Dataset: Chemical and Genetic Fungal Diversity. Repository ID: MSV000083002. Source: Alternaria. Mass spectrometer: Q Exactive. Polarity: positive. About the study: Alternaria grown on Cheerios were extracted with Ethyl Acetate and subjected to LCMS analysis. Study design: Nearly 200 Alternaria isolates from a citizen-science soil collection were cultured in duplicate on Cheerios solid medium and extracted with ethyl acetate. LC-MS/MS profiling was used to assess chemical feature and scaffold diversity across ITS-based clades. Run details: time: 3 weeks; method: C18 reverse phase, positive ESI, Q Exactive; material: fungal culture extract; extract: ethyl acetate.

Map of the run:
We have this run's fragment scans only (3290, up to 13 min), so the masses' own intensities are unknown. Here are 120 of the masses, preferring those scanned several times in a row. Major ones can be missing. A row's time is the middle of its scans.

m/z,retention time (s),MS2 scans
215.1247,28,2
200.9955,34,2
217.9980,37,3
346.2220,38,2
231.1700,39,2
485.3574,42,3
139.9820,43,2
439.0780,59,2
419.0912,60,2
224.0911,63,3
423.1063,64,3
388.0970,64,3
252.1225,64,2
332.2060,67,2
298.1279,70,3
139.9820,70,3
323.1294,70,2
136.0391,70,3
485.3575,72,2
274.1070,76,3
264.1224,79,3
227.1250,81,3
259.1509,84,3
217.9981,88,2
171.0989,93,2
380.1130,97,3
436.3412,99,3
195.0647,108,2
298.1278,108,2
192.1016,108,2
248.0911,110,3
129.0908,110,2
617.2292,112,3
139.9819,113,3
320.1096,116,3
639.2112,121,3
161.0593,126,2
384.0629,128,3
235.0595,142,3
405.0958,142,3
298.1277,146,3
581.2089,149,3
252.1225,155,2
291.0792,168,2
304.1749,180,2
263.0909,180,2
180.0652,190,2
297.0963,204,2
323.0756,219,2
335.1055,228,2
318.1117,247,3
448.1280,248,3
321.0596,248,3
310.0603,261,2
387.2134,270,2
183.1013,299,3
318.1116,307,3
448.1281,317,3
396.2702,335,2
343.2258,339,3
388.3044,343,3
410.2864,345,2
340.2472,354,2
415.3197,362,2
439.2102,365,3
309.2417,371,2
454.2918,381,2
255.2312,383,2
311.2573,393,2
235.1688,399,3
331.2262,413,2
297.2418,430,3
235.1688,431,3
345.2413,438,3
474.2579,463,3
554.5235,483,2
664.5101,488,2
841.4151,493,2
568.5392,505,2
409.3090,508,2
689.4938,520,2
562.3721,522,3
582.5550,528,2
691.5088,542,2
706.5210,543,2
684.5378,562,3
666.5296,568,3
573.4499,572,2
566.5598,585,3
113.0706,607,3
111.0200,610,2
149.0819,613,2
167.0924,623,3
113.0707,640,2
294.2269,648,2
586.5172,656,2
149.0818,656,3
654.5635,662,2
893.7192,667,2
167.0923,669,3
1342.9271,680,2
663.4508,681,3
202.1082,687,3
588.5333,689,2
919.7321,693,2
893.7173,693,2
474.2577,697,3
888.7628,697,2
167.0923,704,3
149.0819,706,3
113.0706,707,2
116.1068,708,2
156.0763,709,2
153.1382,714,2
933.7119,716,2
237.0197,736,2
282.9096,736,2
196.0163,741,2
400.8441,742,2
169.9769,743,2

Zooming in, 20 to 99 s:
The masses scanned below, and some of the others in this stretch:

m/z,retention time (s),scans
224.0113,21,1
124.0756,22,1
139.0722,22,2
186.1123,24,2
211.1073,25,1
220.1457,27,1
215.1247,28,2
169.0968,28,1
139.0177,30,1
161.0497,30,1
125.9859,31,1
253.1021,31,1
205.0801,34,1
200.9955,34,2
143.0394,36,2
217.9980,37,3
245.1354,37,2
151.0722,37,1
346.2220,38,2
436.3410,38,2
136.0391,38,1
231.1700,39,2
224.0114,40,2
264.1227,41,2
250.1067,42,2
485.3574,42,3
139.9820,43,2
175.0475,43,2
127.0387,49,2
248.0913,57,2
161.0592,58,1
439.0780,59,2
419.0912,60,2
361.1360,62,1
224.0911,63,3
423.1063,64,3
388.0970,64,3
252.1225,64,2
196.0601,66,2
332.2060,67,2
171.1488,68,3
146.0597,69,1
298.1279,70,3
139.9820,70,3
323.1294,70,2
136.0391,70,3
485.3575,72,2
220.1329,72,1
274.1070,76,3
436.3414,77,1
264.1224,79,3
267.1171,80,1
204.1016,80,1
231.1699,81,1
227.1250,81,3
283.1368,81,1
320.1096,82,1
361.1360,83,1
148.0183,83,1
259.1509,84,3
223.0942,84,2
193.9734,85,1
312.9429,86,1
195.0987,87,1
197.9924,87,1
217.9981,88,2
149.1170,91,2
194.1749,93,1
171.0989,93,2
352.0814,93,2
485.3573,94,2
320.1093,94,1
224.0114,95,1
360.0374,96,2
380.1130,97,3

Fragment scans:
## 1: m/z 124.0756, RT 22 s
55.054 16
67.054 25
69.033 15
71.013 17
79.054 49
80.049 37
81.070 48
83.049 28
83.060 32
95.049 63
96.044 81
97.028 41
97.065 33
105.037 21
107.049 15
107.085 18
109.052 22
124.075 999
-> Ion formula C7H10NO+; adduct and structure open.
Peak assignments: 55.054 C4H7+ (loss of C3H3NO); 67.054 C5H7+ (loss of C2H3NO); 69.033 C4H5O+ (loss of C3H5N); 79.054 C6H7+ (loss of CH3NO); 80.049 C5H6N+ (loss of C2H4O); 81.070 C6H9+ (loss of HNCO); 83.049 C5H7O+ (loss of C2H3N); 95.049 C6H7O+ (loss of CH3N); 96.044 C5H6NO+ (loss of C2H4); 97.065 C6H9O+ (loss of HCN); 107.049 C7H7O+ (loss of NH3); 109.052 C6H7NO+•; 124.075 C7H10NO+ precursor

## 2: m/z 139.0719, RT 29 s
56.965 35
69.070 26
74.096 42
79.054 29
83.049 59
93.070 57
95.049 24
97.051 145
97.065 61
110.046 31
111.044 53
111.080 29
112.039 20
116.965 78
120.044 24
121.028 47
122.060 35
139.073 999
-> Ion formula C4H7N6+; adduct and structure open. This scan alone may not settle the call.

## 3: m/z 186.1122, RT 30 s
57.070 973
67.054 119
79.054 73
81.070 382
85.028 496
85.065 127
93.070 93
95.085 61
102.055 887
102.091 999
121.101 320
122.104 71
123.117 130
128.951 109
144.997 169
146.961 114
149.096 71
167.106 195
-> Likely formula C9H15NO3 ([M+H]+, ion C9H16NO3+).
Ranked candidates for C9H15NO3 [M+H]+: CC(=O)CC(=O)NC(=O)CC(C)C (in silico) 0.07; 2-methyl-N-(3-oxobutanoyl)butanamide, CCC(C)C(=O)NC(=O)CC(C)=O 0.06; N-(3-oxobutanoyl)pentanamide, CCCCC(=O)NC(=O)CC(C)=O 0.04; none of these 0.83
Peak assignments: 57.070 C4H9+; 67.054 C5H7+; 79.054 C6H7+; 81.070 C6H9+; 85.028 C4H5O2+; 85.065 C5H9O+; 93.070 C7H9+ (loss of C2H7NO3); 95.085 C7H11+ (loss of C2H5NO3); 102.055 C4H8NO2+ (loss of C5H8O); 102.091 C5H12NO+ (loss of C4H4O2)

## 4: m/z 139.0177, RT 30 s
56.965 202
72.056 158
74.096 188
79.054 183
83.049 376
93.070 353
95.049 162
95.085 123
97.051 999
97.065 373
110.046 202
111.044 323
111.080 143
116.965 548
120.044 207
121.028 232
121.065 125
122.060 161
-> No formula scored well. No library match.

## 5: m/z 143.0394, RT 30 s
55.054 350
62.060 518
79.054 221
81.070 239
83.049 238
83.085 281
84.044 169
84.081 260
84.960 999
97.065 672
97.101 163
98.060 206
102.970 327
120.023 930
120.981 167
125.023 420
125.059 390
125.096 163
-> Small ions: 98.060 C5H8NO+, 97.065 C6H9O+, 84.044 C4H6NO+, 83.049 C5H7O+, 81.070 C6H9+, 79.054 C6H7+. Commonly read as 84.044 (glutamate or glutamine fragment), though other structures fit. No formula scored well. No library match.

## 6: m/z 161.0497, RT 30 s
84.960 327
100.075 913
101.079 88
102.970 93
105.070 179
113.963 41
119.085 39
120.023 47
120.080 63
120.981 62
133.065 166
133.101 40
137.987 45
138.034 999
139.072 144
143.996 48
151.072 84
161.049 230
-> Small ions: 100.075 C5H10NO+. No formula scored well. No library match.

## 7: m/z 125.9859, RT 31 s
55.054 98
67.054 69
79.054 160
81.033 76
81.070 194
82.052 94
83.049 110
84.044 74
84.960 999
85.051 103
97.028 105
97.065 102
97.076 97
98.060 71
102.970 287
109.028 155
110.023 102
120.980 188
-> No formula scored well. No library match.

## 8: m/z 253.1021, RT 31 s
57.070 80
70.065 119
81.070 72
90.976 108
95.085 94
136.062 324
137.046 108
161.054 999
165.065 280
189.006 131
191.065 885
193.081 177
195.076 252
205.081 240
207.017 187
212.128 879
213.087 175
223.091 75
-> Precursor loses C2H4O2 to 193.081. Small ions: 136.062 C5H6N5+, 95.085 C7H11+, 81.070 C6H9+, 70.065 C4H8N+, 57.070 C4H9+. Commonly read as 136.062 (protonated adenine), though other structures fit. No formula scored well. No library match.

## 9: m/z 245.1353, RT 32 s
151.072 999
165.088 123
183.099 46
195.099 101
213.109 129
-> Tentative composition C8H17N6O3+. This scan alone may not settle the call.
Ranked candidates for C8H16N6O3 [M+H]+: COCNc1nc(NCO)nc(NCOC)n1 0.25; COCN(COC)c1nc(N)nc(NCO)n1 0.11; none of these 0.64
Peak assignments: 165.088 C6H9N6+; 183.099 C6H11N6O+ (loss of C2H6O2); 195.099 C7H11N6O+; 213.109 C7H13N6O2+ (loss of CH4O)

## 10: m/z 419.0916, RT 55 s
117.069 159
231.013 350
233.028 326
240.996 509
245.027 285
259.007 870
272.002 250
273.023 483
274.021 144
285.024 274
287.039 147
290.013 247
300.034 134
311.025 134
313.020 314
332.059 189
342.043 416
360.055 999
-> Small ions: 117.069 C9H9+. No formula scored well. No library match.

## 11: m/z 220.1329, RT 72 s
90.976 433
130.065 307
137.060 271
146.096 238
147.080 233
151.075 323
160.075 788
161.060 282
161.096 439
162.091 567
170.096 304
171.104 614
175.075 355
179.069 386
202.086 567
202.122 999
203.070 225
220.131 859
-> Ion formula C13H18NO2+; adduct and structure open. Possibly formed in the source.
Peak assignments: 130.065 C9H8N+ (loss of C4H10O2); 137.060 C8H9O2+ (loss of C5H9N); 146.096 C10H12N+ (loss of C3H6O2); 147.080 C10H11O+ (loss of C3H7NO); 151.075 C9H11O2+ (loss of C4H7N); 160.075 C10H10NO+ (loss of C3H8O); 161.060 C10H9O2+ (loss of C3H9N); 161.096 C11H13O+ (loss of C2H5NO); 162.091 C10H12NO+ (loss of C3H6O); 170.096 C12H12N+; 171.104 C12H13N+•; 175.075 C11H11O2+ (loss of C2H7N); 202.122 C13H16NO+ (loss of H2O); 220.131 C13H18NO2+ precursor

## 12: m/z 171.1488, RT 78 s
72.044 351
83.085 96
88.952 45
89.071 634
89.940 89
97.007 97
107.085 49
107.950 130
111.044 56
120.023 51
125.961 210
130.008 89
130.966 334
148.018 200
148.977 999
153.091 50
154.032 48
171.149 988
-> Tentative composition C9H19N2O+.

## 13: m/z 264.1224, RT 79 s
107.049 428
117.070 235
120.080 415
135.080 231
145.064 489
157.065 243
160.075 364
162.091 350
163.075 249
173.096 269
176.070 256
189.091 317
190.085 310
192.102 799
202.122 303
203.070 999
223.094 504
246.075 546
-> Tentative composition C14H18NO4+.
Peak assignments: 107.049 C7H7O+; 117.070 C9H9+; 120.080 C8H10N+; 135.080 C9H11O+; 145.064 C10H9O+; 157.065 C11H9O+; 160.075 C10H10NO+; 162.091 C10H12NO+; 163.075 C10H11O2+; 173.096 C12H13O+ (loss of C2H5NO3); 176.070 C10H10NO2+ (loss of C4H8O2); 189.091 C12H13O2+ (loss of C2H5NO2); 190.085 C11H12NO2+ (loss of C3H6O2); 192.102 C11H14NO2+ (loss of C3H4O2); 202.122 C13H16NO+ (loss of CH2O3); 203.070 C12H11O3+ (loss of C2H7NO)

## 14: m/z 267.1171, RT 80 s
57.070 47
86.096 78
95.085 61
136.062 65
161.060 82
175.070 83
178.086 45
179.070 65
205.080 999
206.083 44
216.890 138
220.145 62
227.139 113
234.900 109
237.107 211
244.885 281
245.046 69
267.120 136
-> Likely formula C8H16N6O3 ([M+Na]+, ion C8H16N6NaO3+). This scan alone may not settle the call.
Ranked candidates for C8H16N6O3 [M+Na]+: COCN(COC)c1nc(N)nc(NCO)n1 0.34; COCNc1nc(NCO)nc(NCOC)n1 0.07; COCNc1nc(N)nc(N(CO)COC)n1 0.04; none of these 0.55
Peak assignments: 57.070 C4H9+; 86.096 C5H12N+; 136.062 C5H6N5+; 205.080 C6H10N6NaO+ (loss of C2H6O2); 237.107 C7H14N6NaO2+ (loss of CH2O); 267.120 C8H16N6NaO3+ precursor

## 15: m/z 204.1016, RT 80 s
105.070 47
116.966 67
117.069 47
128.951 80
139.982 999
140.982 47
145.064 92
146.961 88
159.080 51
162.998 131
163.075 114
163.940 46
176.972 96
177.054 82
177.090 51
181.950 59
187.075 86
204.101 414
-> Tentative composition C12H14NO2+. Some main peaks are unassigned, so the spectrum may be mixed.

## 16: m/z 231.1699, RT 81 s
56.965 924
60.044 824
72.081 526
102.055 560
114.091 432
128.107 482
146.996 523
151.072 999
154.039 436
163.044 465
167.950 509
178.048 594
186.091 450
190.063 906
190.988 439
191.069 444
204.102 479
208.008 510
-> Ion formula C11H23N2O3+; adduct and structure open. This scan alone may not settle the call. Some main peaks are unassigned, so the spectrum may be mixed.

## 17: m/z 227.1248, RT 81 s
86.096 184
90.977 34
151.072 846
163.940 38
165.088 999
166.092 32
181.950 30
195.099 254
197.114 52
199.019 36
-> Precursor loses CH4O to 195.099. Small ions: 86.096 C5H12N+. Commonly read as 86.096 (leucine or isoleucine immonium), though other structures fit. No formula scored well. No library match.

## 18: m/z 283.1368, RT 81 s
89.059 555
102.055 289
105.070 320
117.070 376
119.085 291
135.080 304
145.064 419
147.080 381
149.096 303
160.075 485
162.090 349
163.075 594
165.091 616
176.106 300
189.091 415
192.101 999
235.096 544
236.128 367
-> Small ions: 149.096 C10H13O+, 135.080 C9H11O+, 119.085 C9H11+, 117.070 C9H9+, 105.070 C8H9+, 102.055 C4H8NO2+, 89.059 C4H9O2+. Commonly read as 89.059 (polyethylene glycol unit), though other structures fit. No formula scored well. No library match.

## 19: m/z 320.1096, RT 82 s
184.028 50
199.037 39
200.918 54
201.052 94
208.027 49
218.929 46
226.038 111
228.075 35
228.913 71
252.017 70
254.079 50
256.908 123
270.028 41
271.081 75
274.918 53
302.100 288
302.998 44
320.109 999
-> Likely formula C14H19NO6 ([M+Na]+, ion C14H19NNaO6+).
Ranked candidates for C14H19NO6 [M+Na]+: CC=CC1C=CC(=O)C(O)C12C(=O)N(OC)C(C)(O)C2O 0.18; none of these 0.82
Peak assignments: 199.037 C10H8NaO3+; 201.052 C10H10NaO3+; 228.075 C12H13NaO3+•; 302.100 C14H17NNaO5+ (loss of H2O); 320.109 C14H19NNaO6+ precursor

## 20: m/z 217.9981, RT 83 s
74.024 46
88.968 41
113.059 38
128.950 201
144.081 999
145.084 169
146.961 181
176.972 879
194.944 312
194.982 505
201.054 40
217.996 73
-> Likely iron adduct ion: FeC5H10N2O4+.

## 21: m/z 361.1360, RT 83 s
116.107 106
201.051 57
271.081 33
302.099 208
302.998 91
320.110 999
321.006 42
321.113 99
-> Tentative composition C16H22N2NaO6+. This ion alone may not settle the call.
Peak assignments: 116.107 C6H14NO+; 201.051 C10H10NaO3+; 302.099 C14H17NNaO5+ (loss of C2H5NO); 320.110 C14H19NNaO6+ (loss of C2H3N)

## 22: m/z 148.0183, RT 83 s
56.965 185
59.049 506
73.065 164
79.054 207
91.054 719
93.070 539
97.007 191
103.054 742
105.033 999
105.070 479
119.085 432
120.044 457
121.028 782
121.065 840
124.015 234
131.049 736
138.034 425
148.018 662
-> No formula scored well. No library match.

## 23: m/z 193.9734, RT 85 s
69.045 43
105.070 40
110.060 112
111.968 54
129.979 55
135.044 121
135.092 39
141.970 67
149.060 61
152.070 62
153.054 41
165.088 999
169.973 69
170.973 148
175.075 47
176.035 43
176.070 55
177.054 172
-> No formula scored well. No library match.

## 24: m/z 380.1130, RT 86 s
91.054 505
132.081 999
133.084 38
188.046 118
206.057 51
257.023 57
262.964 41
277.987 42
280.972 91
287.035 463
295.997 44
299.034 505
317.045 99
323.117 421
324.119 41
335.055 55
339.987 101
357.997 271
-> Small ions: 132.081 C9H10N+, 91.054 C7H7+. Commonly read as 91.054 (benzyl or tropylium), though other structures fit. Tentative formulas, best first: C19H20ClN3NaO2+, score 0.08. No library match.

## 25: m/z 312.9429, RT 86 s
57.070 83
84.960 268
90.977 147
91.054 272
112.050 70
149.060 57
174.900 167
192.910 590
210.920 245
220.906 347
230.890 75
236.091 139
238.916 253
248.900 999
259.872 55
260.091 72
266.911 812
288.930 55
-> Reads as inorganic or metal-containing ion.

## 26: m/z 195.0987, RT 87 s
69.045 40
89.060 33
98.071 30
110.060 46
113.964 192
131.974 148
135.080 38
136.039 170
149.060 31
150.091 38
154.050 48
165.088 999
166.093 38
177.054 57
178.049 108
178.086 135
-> Tentative composition C9H16NaO3+. This scan alone may not settle the call.
Peak assignments: 165.088 C8H14NaO2+ (loss of CH2O)

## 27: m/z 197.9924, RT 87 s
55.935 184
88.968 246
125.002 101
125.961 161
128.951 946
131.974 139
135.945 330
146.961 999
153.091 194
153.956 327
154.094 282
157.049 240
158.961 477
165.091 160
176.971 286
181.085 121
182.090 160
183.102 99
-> No formula scored well. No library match.

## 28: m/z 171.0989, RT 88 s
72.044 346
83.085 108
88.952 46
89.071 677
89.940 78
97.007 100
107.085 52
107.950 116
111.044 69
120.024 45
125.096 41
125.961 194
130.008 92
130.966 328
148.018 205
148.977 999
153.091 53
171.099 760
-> Small ions: 111.044 C6H7O2+. No formula scored well. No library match.

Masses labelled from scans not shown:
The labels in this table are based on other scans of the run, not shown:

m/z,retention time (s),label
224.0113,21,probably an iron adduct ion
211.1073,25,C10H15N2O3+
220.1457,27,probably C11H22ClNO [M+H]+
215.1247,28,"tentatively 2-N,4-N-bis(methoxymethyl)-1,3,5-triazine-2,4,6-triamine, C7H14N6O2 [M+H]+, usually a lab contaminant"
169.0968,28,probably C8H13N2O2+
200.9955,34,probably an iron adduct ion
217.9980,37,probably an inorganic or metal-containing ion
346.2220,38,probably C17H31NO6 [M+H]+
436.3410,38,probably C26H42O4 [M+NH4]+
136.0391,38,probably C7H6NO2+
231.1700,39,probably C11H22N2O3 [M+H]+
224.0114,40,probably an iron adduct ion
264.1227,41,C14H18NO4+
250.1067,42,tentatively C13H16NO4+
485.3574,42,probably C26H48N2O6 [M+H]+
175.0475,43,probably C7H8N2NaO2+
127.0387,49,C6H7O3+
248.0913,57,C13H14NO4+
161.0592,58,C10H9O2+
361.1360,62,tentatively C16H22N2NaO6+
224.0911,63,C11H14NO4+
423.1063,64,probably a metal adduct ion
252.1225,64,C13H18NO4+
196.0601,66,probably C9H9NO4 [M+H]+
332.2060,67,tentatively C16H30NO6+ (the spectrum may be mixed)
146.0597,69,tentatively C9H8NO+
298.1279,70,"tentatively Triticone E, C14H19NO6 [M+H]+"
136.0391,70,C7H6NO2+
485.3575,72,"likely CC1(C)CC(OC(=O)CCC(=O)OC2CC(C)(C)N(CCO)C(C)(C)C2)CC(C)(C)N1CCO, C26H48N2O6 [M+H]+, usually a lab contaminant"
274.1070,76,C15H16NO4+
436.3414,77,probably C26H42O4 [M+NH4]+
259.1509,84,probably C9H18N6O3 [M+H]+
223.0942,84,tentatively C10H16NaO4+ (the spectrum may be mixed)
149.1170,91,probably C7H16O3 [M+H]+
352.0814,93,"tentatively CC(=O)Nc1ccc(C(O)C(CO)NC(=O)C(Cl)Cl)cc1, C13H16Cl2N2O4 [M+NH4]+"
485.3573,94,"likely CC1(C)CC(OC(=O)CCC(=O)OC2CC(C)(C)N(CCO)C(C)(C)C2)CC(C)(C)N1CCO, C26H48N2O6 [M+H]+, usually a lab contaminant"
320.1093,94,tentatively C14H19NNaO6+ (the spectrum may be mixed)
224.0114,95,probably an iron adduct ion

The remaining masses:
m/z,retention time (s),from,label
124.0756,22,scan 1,C7H10NO+
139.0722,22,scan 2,probably C4H7N6+
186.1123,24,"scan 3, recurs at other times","probably C9H15NO3 [M+H]+ (perhaps background, or a peak's tail)"
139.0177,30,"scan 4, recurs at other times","no label (perhaps background, or a peak's tail)"
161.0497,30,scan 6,no label
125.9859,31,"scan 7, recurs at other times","no label (perhaps background, or a peak's tail)"
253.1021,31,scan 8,no label
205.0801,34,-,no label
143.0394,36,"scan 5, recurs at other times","no label (perhaps background, or a peak's tail)"
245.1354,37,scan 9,tentatively C8H17N6O3+
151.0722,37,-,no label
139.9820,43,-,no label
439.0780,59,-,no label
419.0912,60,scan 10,no label
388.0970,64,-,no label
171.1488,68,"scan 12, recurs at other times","tentatively C9H19N2O+ (perhaps background, or a peak's tail)"
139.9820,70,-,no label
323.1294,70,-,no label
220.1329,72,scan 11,C13H18NO2+
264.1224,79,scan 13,tentatively C14H18NO4+
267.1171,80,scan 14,probably C8H16N6O3 [M+Na]+
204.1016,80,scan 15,tentatively C12H14NO2+ (the spectrum may be mixed)
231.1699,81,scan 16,probably C11H23N2O3+ (the spectrum may be mixed)
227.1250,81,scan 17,no label
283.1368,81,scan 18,no label
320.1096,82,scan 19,probably C14H19NO6 [M+Na]+
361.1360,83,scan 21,tentatively C16H22N2NaO6+
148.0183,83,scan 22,no label
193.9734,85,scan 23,no label
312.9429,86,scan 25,probably an inorganic or metal-containing ion
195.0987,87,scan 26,tentatively C9H16NaO3+
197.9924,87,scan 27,no label
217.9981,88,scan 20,probably an iron adduct ion
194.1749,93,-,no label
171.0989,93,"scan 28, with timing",probably [M+Na]+ of the molecule that gives 149.1170 (C7H16O3)
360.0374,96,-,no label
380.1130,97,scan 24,no label

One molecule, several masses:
- At 91 s, 2 masses probably come from one molecule, C7H16O3: 149.1170 [M+H]+ and 171.0989 [M+Na]+.